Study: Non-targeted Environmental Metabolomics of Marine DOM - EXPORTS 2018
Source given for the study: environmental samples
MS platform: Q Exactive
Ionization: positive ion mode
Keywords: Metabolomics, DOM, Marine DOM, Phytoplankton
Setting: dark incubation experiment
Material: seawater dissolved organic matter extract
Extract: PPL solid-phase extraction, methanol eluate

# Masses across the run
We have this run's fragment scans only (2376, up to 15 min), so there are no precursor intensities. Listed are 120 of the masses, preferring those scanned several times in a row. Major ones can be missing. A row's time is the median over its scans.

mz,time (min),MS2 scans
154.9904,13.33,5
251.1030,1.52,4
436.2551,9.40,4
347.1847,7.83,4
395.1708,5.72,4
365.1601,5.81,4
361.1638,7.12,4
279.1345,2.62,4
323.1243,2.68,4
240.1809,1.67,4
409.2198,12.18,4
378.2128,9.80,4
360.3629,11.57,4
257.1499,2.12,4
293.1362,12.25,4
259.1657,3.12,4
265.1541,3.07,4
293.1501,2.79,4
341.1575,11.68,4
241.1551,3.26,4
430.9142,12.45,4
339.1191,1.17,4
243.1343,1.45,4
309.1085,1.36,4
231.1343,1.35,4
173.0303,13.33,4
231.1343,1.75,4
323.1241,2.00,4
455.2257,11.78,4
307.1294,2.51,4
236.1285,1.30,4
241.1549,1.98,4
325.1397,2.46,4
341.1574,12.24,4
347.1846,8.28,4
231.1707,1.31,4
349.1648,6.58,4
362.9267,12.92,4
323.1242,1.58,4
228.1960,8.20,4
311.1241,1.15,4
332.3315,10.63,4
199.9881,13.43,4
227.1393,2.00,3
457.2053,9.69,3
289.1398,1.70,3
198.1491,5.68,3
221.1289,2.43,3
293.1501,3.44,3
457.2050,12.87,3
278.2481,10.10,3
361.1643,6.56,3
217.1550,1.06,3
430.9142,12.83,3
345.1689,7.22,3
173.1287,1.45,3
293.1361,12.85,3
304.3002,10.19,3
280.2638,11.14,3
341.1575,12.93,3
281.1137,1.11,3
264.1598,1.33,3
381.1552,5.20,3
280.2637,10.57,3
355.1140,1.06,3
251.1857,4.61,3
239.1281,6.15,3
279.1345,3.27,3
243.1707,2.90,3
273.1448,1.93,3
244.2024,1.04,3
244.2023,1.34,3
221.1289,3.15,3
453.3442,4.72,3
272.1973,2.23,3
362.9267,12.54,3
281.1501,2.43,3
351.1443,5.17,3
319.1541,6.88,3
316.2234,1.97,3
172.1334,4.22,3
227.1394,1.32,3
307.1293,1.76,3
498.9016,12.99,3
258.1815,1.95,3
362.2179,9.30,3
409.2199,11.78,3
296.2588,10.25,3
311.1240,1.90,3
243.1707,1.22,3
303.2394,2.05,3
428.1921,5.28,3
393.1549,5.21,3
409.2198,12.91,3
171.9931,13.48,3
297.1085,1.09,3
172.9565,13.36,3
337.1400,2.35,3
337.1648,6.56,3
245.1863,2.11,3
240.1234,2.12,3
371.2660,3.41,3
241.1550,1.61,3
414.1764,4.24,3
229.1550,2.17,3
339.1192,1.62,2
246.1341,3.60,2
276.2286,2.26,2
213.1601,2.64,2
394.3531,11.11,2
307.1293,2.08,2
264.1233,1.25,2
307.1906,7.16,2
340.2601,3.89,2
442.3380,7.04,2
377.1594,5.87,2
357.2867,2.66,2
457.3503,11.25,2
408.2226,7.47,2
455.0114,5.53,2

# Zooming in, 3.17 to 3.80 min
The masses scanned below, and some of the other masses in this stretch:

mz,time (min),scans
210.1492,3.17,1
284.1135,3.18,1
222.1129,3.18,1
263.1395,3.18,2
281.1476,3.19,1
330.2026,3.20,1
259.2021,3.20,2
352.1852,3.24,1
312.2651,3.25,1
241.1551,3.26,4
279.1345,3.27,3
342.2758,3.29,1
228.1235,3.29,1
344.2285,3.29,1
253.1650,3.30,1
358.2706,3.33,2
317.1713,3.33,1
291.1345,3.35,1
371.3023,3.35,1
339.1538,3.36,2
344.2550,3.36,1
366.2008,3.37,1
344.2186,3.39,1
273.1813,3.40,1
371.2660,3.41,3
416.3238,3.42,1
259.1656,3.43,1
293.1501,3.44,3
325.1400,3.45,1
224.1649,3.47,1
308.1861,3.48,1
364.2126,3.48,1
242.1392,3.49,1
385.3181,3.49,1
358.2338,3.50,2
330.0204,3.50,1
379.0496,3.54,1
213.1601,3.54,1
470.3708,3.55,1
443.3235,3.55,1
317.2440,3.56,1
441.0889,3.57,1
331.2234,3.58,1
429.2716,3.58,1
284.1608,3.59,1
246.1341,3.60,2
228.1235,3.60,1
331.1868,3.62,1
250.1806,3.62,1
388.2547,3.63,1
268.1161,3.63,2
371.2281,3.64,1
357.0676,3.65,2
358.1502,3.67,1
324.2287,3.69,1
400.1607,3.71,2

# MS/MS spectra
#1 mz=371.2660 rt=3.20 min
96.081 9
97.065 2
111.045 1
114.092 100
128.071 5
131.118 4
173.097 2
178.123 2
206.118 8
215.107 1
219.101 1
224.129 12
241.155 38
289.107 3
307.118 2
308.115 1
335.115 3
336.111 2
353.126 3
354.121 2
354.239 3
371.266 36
Likely formula C18H34N4O4 ([M+H]+, ion C18H35N4O4+). Estimated probability 0.94.
Structure candidates for C18H34N4O4 [M+H]+, most likely first:
  0.07 NC(=O)CCCCCNC(=O)CCCCC(=O)NCCCCCC(N)=O (in silico)
  0.04 NC(=O)CCCCCNC(=O)CCCCCNC(=O)CCCCC(N)=O (in silico)
  0.89 none of these
Peaks:
  m/z 371.266 C18H35N4O4+ (precursor)
  m/z 241.155 C12H21N2O3+
  m/z 224.129 C12H18NO3+
  m/z 131.118 C6H15N2O+
  m/z 128.071 C6H10NO2+
  m/z 114.092 C6H12NO+
  m/z 96.081 C6H10N+

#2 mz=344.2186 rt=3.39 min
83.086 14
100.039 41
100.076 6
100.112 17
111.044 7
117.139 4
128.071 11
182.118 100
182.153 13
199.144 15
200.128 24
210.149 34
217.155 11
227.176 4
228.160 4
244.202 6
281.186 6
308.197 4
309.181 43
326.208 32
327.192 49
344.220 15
Likely formula C16H29N3O5 ([M+H]+, ion C16H30N3O5+). Estimated probability 0.95.
Peaks:
  m/z 344.220 C16H30N3O5+ (precursor)
  m/z 327.192 C16H27N2O5+ (NH3 lost)
  m/z 326.208 C16H28N3O4+ (H2O lost)
  m/z 309.181 C16H25N2O4+ (H2O + NH3 lost)
  m/z 308.197 C16H26N3O3+ (2 H2O lost)
  m/z 281.186 C15H25N2O3+ (CH5NO2 lost)
  m/z 244.202 C12H26N3O2+
  m/z 217.155 C10H21N2O3+
  m/z 210.149 C12H20NO2+
  m/z 200.128 C10H18NO3+
  m/z 199.144 C10H19N2O2+
  m/z 182.118 C10H16NO2+
  m/z 128.071 C6H10NO2+
  m/z 117.139 C6H17N2+
  m/z 111.044 C6H7O2+
  m/z 100.112 C6H14N+
  m/z 100.076 C5H10NO+
  m/z 100.039 C4H6NO2+
  m/z 83.086 C6H11+

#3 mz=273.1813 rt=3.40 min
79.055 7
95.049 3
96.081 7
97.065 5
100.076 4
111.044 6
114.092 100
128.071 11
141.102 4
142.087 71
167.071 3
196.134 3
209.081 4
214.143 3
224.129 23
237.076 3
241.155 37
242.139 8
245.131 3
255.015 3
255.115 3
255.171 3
Likely formula C13H24N2O4 ([M+H]+, ion C13H25N2O4+). Estimated probability 0.97.
Peaks:
  m/z 242.139 C12H20NO4+ (CH5N lost)
  m/z 241.155 C12H21N2O3+ (CH4O lost)
  m/z 224.129 C12H18NO3+
  m/z 142.087 C7H12NO2+
  m/z 128.071 C6H10NO2+
  m/z 114.092 C6H12NO+
  m/z 111.044 C6H7O2+
  m/z 100.076 C5H10NO+
  m/z 97.065 C6H9O+
  m/z 96.081 C6H10N+
  m/z 79.055 C6H7+

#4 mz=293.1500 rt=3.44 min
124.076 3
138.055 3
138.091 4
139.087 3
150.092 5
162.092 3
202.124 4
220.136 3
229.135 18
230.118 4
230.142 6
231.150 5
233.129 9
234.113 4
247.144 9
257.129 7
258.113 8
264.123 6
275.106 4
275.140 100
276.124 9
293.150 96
Composition C15H21N2O4+; not identified further. Estimated probability 1.00.
Peaks:
  m/z 293.150 C15H21N2O4+ (precursor)
  m/z 276.124 C15H18NO4+ (NH3 lost)
  m/z 275.140 C15H19N2O3+ (H2O lost)
  m/z 264.123 C14H18NO4+ (CH3N lost)
  m/z 258.113 C15H16NO3+ (H2O + NH3 lost)
  m/z 257.129 C15H17N2O2+ (2 H2O lost)
  m/z 247.144 C14H19N2O2+ (CH2O2 lost)
  m/z 233.129 C13H17N2O2+ (C2H4O2 lost)
  m/z 231.150 C14H19N2O+ (CH2O3 lost)
  m/z 229.135 C14H17N2O+ (CH2O2 + H2O lost)
  m/z 150.092 C9H12NO+
  m/z 138.091 C8H12NO+

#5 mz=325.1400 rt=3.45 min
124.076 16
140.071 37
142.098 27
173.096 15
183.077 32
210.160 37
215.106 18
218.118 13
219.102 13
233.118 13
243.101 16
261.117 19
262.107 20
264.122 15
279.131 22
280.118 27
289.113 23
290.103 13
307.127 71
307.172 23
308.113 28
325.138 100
Composition C15H21N2O6+; not identified further. This scan alone may not settle the call. Estimated probability 0.95.
Peaks:
  m/z 325.138 C15H21N2O6+ (precursor)
  m/z 308.113 C15H18NO6+ (NH3 lost)
  m/z 290.103 C15H16NO5+ (H2O + NH3 lost)
  m/z 280.118 C14H18NO5+ (CH3NO lost)
  m/z 264.122 C14H18NO4+ (CH3NO2 lost)
  m/z 262.107 C14H16NO4+ (CH5NO2 lost)
  m/z 233.118 C14H17O3+ (CH4N2O3 lost)
  m/z 219.102 C13H15O3+
  m/z 218.118 C13H16NO2+
  m/z 215.106 C14H15O2+
  m/z 183.077 C8H11N2O3+
  m/z 173.096 C12H13O+
  m/z 140.071 C7H10NO2+
  m/z 124.076 C7H10NO+

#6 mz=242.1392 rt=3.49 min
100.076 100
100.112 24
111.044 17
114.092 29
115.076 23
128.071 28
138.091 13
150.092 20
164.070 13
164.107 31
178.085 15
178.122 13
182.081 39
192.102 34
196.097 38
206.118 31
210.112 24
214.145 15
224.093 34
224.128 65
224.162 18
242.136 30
Composition C12H20NO4+; not identified further. Estimated probability 1.00.
Peaks:
  m/z 224.128 C12H18NO3+ (H2O lost)
  m/z 214.145 C11H20NO3+ (CO lost)
  m/z 210.112 C11H16NO3+ (CH4O lost)
  m/z 206.118 C12H16NO2+ (2 H2O lost)
  m/z 196.097 C10H14NO3+ (C2H6O lost)
  m/z 192.102 C11H14NO2+
  m/z 182.081 C9H12NO3+ (C3H8O lost)
  m/z 178.122 C11H16NO+ (CH2O2 + H2O lost)
  m/z 164.107 C10H14NO+ (C2H6O3 lost)
  m/z 164.070 C9H10NO2+
  m/z 150.092 C9H12NO+ (C3H8O3 lost)
  m/z 138.091 C8H12NO+
  m/z 128.071 C6H10NO2+
  m/z 115.076 C6H11O2+
  m/z 114.092 C6H12NO+
  m/z 111.044 C6H7O2+
  m/z 100.112 C6H14N+
  m/z 100.076 C5H10NO+

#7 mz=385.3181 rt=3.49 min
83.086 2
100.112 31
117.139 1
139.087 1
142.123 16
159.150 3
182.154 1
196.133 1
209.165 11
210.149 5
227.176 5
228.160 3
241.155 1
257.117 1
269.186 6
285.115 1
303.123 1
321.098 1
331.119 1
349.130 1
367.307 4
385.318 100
Likely formula C20H40N4O3 ([M+H]+, ion C20H41N4O3+). Estimated probability 0.98.
Structure candidates for C20H40N4O3 [M+H]+, most likely first:
  0.19 CC(=O)NCCCCCCNC(=O)CCCCC(=O)NCCCCCCN (in silico)
  0.81 none of these
Peaks:
  m/z 385.318 C20H41N4O3+ (precursor)
  m/z 367.307 C20H39N4O2+ (H2O lost)
  m/z 269.186 C14H25N2O3+
  m/z 228.160 C12H22NO3+
  m/z 227.176 C12H23N2O2+
  m/z 210.149 C12H20NO2+
  m/z 209.165 C12H21N2O+
  m/z 159.150 C8H19N2O+
  m/z 142.123 C8H16NO+
  m/z 100.112 C6H14N+
  m/z 83.086 C6H11+

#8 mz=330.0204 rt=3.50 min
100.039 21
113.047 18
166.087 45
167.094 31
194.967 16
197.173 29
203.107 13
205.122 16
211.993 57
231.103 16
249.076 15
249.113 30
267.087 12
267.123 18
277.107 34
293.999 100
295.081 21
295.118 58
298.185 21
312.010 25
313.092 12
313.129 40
Neutral losses: H2O to 312.010, 2 H2O to 293.999. By mass alone: 100.039 C4H6NO2+. No confident formula. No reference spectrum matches.

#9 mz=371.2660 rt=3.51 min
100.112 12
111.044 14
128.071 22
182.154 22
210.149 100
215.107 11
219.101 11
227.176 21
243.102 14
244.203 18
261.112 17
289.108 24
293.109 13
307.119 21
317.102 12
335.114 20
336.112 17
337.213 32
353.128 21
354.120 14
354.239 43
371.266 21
Likely formula C18H34N4O4 ([M+H]+, ion C18H35N4O4+). Estimated probability 0.89.
Structure candidates for C18H34N4O4 [M+H]+, most likely first:
  0.44 N'-[6-[(6-amino-6-oxohexanoyl)amino]hexyl]hexanediamide, NC(=O)CCCCC(=O)NCCCCCCNC(=O)CCCCC(N)=O
  0.56 none of these
Peaks:
  m/z 371.266 C18H35N4O4+ (precursor)
  m/z 354.239 C18H32N3O4+ (NH3 lost)
  m/z 244.203 C12H26N3O2+
  m/z 227.176 C12H23N2O2+
  m/z 210.149 C12H20NO2+
  m/z 182.154 C11H20NO+
  m/z 128.071 C6H10NO2+
  m/z 111.044 C6H7O2+
  m/z 100.112 C6H14N+

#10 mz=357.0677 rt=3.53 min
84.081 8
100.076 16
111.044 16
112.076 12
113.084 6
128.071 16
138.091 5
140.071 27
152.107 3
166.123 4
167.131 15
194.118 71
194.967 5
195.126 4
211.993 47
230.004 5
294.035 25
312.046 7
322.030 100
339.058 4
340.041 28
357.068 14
Neutral losses: NH3 to 340.041, H2O + NH3 to 322.030. Ranked ion formulas (unconfirmed): C15H18ClN2O4S+, score 0.56; C14H18N2O5PS+, score 0.29. Top candidate: [M+H]+ of C15H17ClN2O4S. Under C15H18ClN2O4S+: peaks explained: 340.041 C15H15ClNO4S+, 322.030 C15H13ClNO3S+, 312.046 C14H15ClNO3S+, 294.035 C14H13ClNO2S+, 230.004 C9H9ClNO2S+, 211.993 C9H7ClNOS+, 194.967 C9H4ClOS+, 194.118 C11H16NO2+, 166.123 C10H16NO+, 140.071 C7H10NO2+, 138.091 C8H12NO+, 128.071 C6H10NO2+, 112.076 C6H10NO+, 111.044 C6H7O2+, 100.076 C5H10NO+, 84.081 C5H10N+. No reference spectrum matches.

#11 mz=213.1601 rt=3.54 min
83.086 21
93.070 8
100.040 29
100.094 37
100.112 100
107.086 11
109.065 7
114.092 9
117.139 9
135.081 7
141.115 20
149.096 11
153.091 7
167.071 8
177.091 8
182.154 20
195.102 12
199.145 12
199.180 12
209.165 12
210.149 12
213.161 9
Tentative composition C11H21N2O2+. Estimated probability 0.81.
Peaks:
  m/z 213.161 C11H21N2O2+ (precursor)
  m/z 199.145 C10H19N2O2+ (CH2 lost)
  m/z 153.091 C9H13O2+ (C2H8N2 lost)
  m/z 149.096 C10H13O+
  m/z 135.081 C9H11O+
  m/z 117.139 C6H17N2+ (C5H4O2 lost)
  m/z 114.092 C6H12NO+ (C5H9NO lost)
  m/z 109.065 C7H9O+
  m/z 107.086 C8H11+
  m/z 100.112 C6H14N+
  m/z 100.040 C4H6NO2+
  m/z 93.070 C7H9+
  m/z 83.086 C6H11+

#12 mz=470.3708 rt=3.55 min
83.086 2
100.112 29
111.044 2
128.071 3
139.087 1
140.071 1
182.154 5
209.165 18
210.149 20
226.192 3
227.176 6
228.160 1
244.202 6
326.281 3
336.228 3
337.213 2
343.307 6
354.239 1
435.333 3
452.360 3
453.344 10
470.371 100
Likely formula C24H47N5O4 ([M+H]+, ion C24H48N5O4+). Estimated probability 0.99.
Peaks:
  m/z 470.371 C24H48N5O4+ (precursor)
  m/z 453.344 C24H45N4O4+ (NH3 lost)
  m/z 452.360 C24H46N5O3+ (H2O lost)
  m/z 435.333 C24H43N4O3+ (H2O + NH3 lost)
  m/z 354.239 C18H32N3O4+
  m/z 343.307 C18H39N4O2+
  m/z 326.281 C18H36N3O2+
  m/z 244.202 C12H26N3O2+
  m/z 228.160 C12H22NO3+
  m/z 227.176 C12H23N2O2+
  m/z 226.192 C12H24N3O+
  m/z 210.149 C12H20NO2+
  m/z 209.165 C12H21N2O+
  m/z 182.154 C11H20NO+
  m/z 139.087 C7H11N2O+
  m/z 128.071 C6H10NO2+
  m/z 111.044 C6H7O2+
  m/z 100.112 C6H14N+
  m/z 83.086 C6H11+

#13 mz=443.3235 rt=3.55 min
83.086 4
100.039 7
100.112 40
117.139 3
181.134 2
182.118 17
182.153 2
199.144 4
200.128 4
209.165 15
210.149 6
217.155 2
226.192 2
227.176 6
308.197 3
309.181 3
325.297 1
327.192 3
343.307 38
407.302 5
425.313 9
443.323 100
Likely formula C22H42N4O5 ([M+H]+, ion C22H43N4O5+). Estimated probability 0.97.
Structure candidates for C22H42N4O5 [M+H]+, most likely first:
  0.15 NCCCCCCNC(=O)CCCCC(=O)NCCCCCCNC(=O)CCC(=O)O (in silico)
  0.85 none of these
Peaks:
  m/z 443.323 C22H43N4O5+ (precursor)
  m/z 425.313 C22H41N4O4+ (H2O lost)
  m/z 407.302 C22H39N4O3+ (2 H2O lost)
  m/z 343.307 C18H39N4O2+
  m/z 327.192 C16H27N2O5+
  m/z 227.176 C12H23N2O2+
  m/z 226.192 C12H24N3O+
  m/z 217.155 C10H21N2O3+
  m/z 210.149 C12H20NO2+
  m/z 209.165 C12H21N2O+
  m/z 200.128 C10H18NO3+
  m/z 199.144 C10H19N2O2+
  m/z 182.118 C10H16NO2+
  m/z 181.134 C10H17N2O+
  m/z 117.139 C6H17N2+
  m/z 100.112 C6H14N+
  m/z 100.039 C4H6NO2+
  m/z 83.086 C6H11+

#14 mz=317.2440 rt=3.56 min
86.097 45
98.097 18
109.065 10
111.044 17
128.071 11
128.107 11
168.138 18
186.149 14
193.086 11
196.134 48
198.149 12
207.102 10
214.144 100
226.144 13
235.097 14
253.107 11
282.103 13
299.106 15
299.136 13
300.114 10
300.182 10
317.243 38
By mass alone: 168.138 C10H18NO+, 128.107 C7H14NO+, 128.071 C6H10NO2+, 111.044 C6H7O2+, 109.065 C7H9O+, 98.097 C6H12N+, 86.097 C5H12N+. Possible markers: 86.097 (leucine or isoleucine immonium). Ranked ion formulas (unconfirmed): C16H33N2O4+, score 0.22. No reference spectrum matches.

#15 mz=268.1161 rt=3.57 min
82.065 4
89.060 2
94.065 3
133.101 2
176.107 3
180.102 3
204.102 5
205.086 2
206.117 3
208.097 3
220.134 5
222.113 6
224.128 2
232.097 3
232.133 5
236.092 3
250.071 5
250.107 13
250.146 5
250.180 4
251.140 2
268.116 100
Composition C11H19NNaO5+; not identified further. Another ion of the same compound would help confirm this.

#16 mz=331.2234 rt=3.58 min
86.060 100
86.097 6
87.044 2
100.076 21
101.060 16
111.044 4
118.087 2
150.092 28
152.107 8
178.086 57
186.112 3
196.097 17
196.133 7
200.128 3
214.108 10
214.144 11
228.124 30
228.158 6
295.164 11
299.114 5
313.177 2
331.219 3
Likely formula C16H30N2O5 ([M+H]+, ion C16H31N2O5+). Estimated probability 0.81.
Peaks:
  m/z 228.124 C11H18NO4+
  m/z 214.144 C11H20NO3+
  m/z 214.108 C10H16NO4+
  m/z 196.133 C11H18NO2+
  m/z 178.086 C10H12NO2+
  m/z 152.107 C9H14NO+
  m/z 150.092 C9H12NO+
  m/z 111.044 C6H7O2+
  m/z 101.060 C5H9O2+
  m/z 100.076 C5H10NO+
  m/z 86.097 C5H12N+
  m/z 86.060 C4H8NO+

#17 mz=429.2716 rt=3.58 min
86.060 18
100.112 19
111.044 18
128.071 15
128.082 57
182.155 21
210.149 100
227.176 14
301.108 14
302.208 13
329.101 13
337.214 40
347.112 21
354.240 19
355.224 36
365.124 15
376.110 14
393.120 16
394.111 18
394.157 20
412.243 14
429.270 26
Tentative composition C20H37N4O6+. Estimated probability 0.72.
Peaks:
  m/z 429.270 C20H37N4O6+ (precursor)
  m/z 355.224 C18H31N2O5+ (C2H6N2O lost)
  m/z 354.240 C18H32N3O4+ (C2H5NO2 lost)
  m/z 337.214 C18H29N2O4+ (C2H8N2O2 lost)
  m/z 302.208 C14H28N3O4+
  m/z 227.176 C12H23N2O2+
  m/z 210.149 C12H20NO2+
  m/z 182.155 C11H20NO+
  m/z 128.082 C5H10N3O+
  m/z 128.071 C6H10NO2+
  m/z 111.044 C6H7O2+
  m/z 100.112 C6H14N+
  m/z 86.060 C4H8NO+

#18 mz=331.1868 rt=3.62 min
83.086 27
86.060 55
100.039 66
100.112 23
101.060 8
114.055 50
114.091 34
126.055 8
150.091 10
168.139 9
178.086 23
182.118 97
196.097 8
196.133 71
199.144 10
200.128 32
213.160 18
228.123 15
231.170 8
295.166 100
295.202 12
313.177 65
Likely formula C15H26N2O6 ([M+H]+, ion C15H27N2O6+). Estimated probability 0.95.
Structure candidates for C15H26N2O6 [M+H]+, most likely first:
  0.09 O=C(O)CCCC(=O)NCCCCCCNC(=O)CCC(=O)O (in silico)
  0.05 O=C(O)CCCC(=O)NCCCCCNC(=O)CCCC(=O)O
  0.86 none of these
Peaks:
  m/z 295.166 C15H23N2O4+ (2 H2O lost)
  m/z 231.170 C11H23N2O3+
  m/z 228.123 C11H18NO4+
  m/z 213.160 C11H21N2O2+
  m/z 200.128 C10H18NO3+
  m/z 199.144 C10H19N2O2+
  m/z 196.133 C11H18NO2+
  m/z 196.097 C10H14NO3+
  m/z 182.118 C10H16NO2+
  m/z 178.086 C10H12NO2+
  m/z 168.139 C10H18NO+
  m/z 150.091 C9H12NO+
  m/z 126.055 C6H8NO2+
  m/z 114.091 C6H12NO+
  m/z 114.055 C5H8NO2+
  m/z 101.060 C5H9O2+
  m/z 100.112 C6H14N+
  m/z 100.039 C4H6NO2+
  m/z 86.060 C4H8NO+
  m/z 83.086 C6H11+

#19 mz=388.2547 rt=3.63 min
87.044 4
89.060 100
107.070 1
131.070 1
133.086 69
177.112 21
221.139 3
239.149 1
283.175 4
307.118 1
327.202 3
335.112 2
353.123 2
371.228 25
[M+NH4]+ of C16H34O9: Octaethylene glycol, OCCOCCOCCOCCOCCOCCOCCOCCO. Estimated probability 0.91.
Structure candidates for C16H34O9 [M+NH4]+, most likely first:
  0.91 Octaethylene glycol, OCCOCCOCCOCCOCCOCCOCCOCCO
  0.09 none of these
Peaks:
  m/z 371.228 C16H35O9+ (NH3 lost)
  m/z 177.112 C8H17O4+ (piece *CCOCCOCCOCCO)
  m/z 133.086 C6H13O3+ (piece *CCOCCOCCO)
  m/z 89.060 C4H9O2+ (piece *CCOCCO)

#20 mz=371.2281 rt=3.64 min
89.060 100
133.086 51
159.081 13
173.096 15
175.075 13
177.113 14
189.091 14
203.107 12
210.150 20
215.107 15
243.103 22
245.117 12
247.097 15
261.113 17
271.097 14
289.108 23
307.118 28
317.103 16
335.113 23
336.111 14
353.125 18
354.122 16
Elutes with scan 19, and the two masses fit one molecule, C16H34O9, as [M+NH4]+ there and [M+H]+ here. [M+H]+ of C16H34O9; probably Octaethylene glycol, OCCOCCOCCOCCOCCOCCOCCOCCO or a near isomer.

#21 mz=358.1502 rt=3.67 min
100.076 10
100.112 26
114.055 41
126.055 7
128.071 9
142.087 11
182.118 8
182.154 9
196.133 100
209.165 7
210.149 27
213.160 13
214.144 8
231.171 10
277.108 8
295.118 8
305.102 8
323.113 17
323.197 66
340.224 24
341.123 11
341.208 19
Composition C16H24NO8+; not identified further. Estimated probability 0.99.
Peaks:
  m/z 341.123 C16H21O8+ (NH3 lost)
  m/z 323.113 C16H19O7+ (H2O + NH3 lost)
  m/z 305.102 C16H17O6+ (2 H2O + NH3 lost)
  m/z 295.118 C15H19O6+ (CH5NO2 lost)
  m/z 277.108 C15H17O5+
  m/z 214.144 C11H20NO3+
  m/z 210.149 C12H20NO2+
  m/z 196.133 C11H18NO2+
  m/z 182.154 C11H20NO+
  m/z 182.118 C10H16NO2+

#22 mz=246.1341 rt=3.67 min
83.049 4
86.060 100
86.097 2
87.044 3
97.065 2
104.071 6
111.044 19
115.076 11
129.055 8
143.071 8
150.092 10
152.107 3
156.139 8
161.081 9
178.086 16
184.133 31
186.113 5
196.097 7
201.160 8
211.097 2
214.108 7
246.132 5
Likely formula C11H19NO5 ([M+H]+, ion C11H20NO5+). Estimated probability 0.98.
Structure candidates for C11H19NO5 [M+H]+, most likely first:
  0.20 O=C(O)CCCCCC(=O)NCCCC(=O)O (in silico)
  0.80 none of these
Peaks:
  m/z 246.132 C11H20NO5+ (precursor)
  m/z 214.108 C10H16NO4+ (CH4O lost)
  m/z 196.097 C10H14NO3+
  m/z 186.113 C9H16NO3+ (C2H4O2 lost)
  m/z 184.133 C10H18NO2+ (CH2O3 lost)
  m/z 178.086 C10H12NO2+
  m/z 161.081 C7H13O4+ (C4H7NO lost)
  m/z 156.139 C9H18NO+ (C2H2O4 lost)
  m/z 150.092 C9H12NO+
  m/z 143.071 C7H11O3+
  m/z 129.055 C6H9O3+
  m/z 115.076 C6H11O2+
  m/z 111.044 C6H7O2+
  m/z 104.071 C4H10NO2+
  m/z 86.060 C4H8NO+

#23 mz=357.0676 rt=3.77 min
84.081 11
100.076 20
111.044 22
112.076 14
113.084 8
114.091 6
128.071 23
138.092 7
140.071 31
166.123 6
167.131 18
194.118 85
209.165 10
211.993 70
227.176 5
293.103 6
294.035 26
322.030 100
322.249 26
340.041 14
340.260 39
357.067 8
Neutral losses: NH3 to 340.041, H2O + NH3 to 322.030. Ranked ion formulas (unconfirmed): C15H18ClN2O4S+, score 0.61; C14H18N2O5PS+, score 0.23. Top candidate: [M+H]+ of C15H17ClN2O4S. Under C15H18ClN2O4S+: fragment formulas: 340.041 C15H15ClNO4S+, 322.030 C15H13ClNO3S+, 294.035 C14H13ClNO2S+, 211.993 C9H7ClNOS+, 194.118 C11H16NO2+, 166.123 C10H16NO+, 140.071 C7H10NO2+, 138.092 C8H12NO+, 128.071 C6H10NO2+, 114.091 C6H12NO+, 112.076 C6H10NO+, 111.044 C6H7O2+, 100.076 C5H10NO+, 84.081 C5H10N+. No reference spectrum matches.

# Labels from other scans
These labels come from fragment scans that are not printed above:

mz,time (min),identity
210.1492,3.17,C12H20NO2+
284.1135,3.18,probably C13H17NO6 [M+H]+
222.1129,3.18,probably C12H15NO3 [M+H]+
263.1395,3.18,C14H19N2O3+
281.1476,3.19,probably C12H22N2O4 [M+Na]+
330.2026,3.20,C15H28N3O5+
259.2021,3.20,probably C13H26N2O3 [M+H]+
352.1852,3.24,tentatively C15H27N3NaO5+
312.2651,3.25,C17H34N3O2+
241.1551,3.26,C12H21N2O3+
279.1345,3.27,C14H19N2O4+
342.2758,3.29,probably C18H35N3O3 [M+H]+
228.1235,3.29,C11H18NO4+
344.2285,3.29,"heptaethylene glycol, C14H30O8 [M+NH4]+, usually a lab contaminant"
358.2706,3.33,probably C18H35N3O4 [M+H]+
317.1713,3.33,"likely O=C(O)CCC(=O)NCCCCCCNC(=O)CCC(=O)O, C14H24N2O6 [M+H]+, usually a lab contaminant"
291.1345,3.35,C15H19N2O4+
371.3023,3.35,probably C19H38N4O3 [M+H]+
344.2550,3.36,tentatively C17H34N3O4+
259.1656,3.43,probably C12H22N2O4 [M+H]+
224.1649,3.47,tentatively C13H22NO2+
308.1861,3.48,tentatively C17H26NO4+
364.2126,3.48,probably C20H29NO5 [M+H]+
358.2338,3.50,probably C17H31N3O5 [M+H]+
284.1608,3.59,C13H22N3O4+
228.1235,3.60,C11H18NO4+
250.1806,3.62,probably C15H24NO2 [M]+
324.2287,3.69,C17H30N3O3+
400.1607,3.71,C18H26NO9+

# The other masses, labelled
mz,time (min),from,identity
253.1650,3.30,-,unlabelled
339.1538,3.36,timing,"probably [M+Na]+ of the molecule that gives 317.1713 (likely O=C(O)CCC(=O)NCCCCCCNC(=O)CCC(=O)O), usually a lab contaminant"
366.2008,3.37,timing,probably [M+Na]+ of the molecule that gives 344.2186 (C16H29N3O5)
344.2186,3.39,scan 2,probably C16H29N3O5 [M+H]+
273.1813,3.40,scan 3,probably C13H24N2O4 [M+H]+
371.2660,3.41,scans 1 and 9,probably C18H34N4O4 [M+H]+
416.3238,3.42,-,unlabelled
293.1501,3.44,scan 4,C15H21N2O4+
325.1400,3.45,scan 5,probably C15H21N2O6+
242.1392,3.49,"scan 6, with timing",probably [M+H-NH3]+ of the molecule that gives 259.1656 (C12H22N2O4)
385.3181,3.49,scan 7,probably C20H40N4O3 [M+H]+
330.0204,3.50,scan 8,unlabelled
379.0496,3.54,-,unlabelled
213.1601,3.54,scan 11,tentatively C11H21N2O2+
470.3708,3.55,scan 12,probably C24H47N5O4 [M+H]+
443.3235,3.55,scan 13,probably C22H42N4O5 [M+H]+
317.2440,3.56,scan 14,unlabelled
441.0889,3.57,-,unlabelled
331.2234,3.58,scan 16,probably C16H30N2O5 [M+H]+
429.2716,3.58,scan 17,tentatively C20H37N4O6+
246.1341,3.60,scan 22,probably C11H19NO5 [M+H]+
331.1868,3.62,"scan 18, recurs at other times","probably C15H26N2O6 [M+H]+ (perhaps background, or a peak's tail)"
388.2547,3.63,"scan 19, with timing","probably [M+NH4]+ of the molecule that gives 371.2281 (likely Octaethylene glycol or an isomer), usually a lab contaminant"
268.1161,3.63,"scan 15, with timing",probably [M+Na]+ of the molecule that gives 246.1341 (C11H19NO5)
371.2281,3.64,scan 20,"likely Octaethylene glycol or an isomer, C16H34O9 [M+H]+, usually a lab contaminant"
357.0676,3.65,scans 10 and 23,unlabelled
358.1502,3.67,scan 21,C16H24NO8+

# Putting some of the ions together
- At 3.33 min, 2 masses probably come from one molecule, likely O=C(O)CCC(=O)NCCCCCCNC(=O)CCC(=O)O (C14H24N2O6), usually a lab contaminant: 317.1713 [M+H]+ and 339.1538 [M+Na]+.
- At 3.39 min, 2 masses probably come from one molecule, C16H29N3O5: 344.2186 [M+H]+ and 366.2008 [M+Na]+.
- At 3.43 min, 2 masses probably come from one molecule, C12H22N2O4: 259.1656 [M+H]+ and 242.1392 [M+H-NH3]+.
- At 3.60 min, 2 masses probably come from one molecule, C11H19NO5: 246.1341 [M+H]+ and 268.1161 [M+Na]+.
- At 3.64 min, 2 masses probably come from one molecule, likely Octaethylene glycol or an isomer (C16H34O9), usually a lab contaminant: 371.2281 [M+H]+ and 388.2547 [M+NH4]+.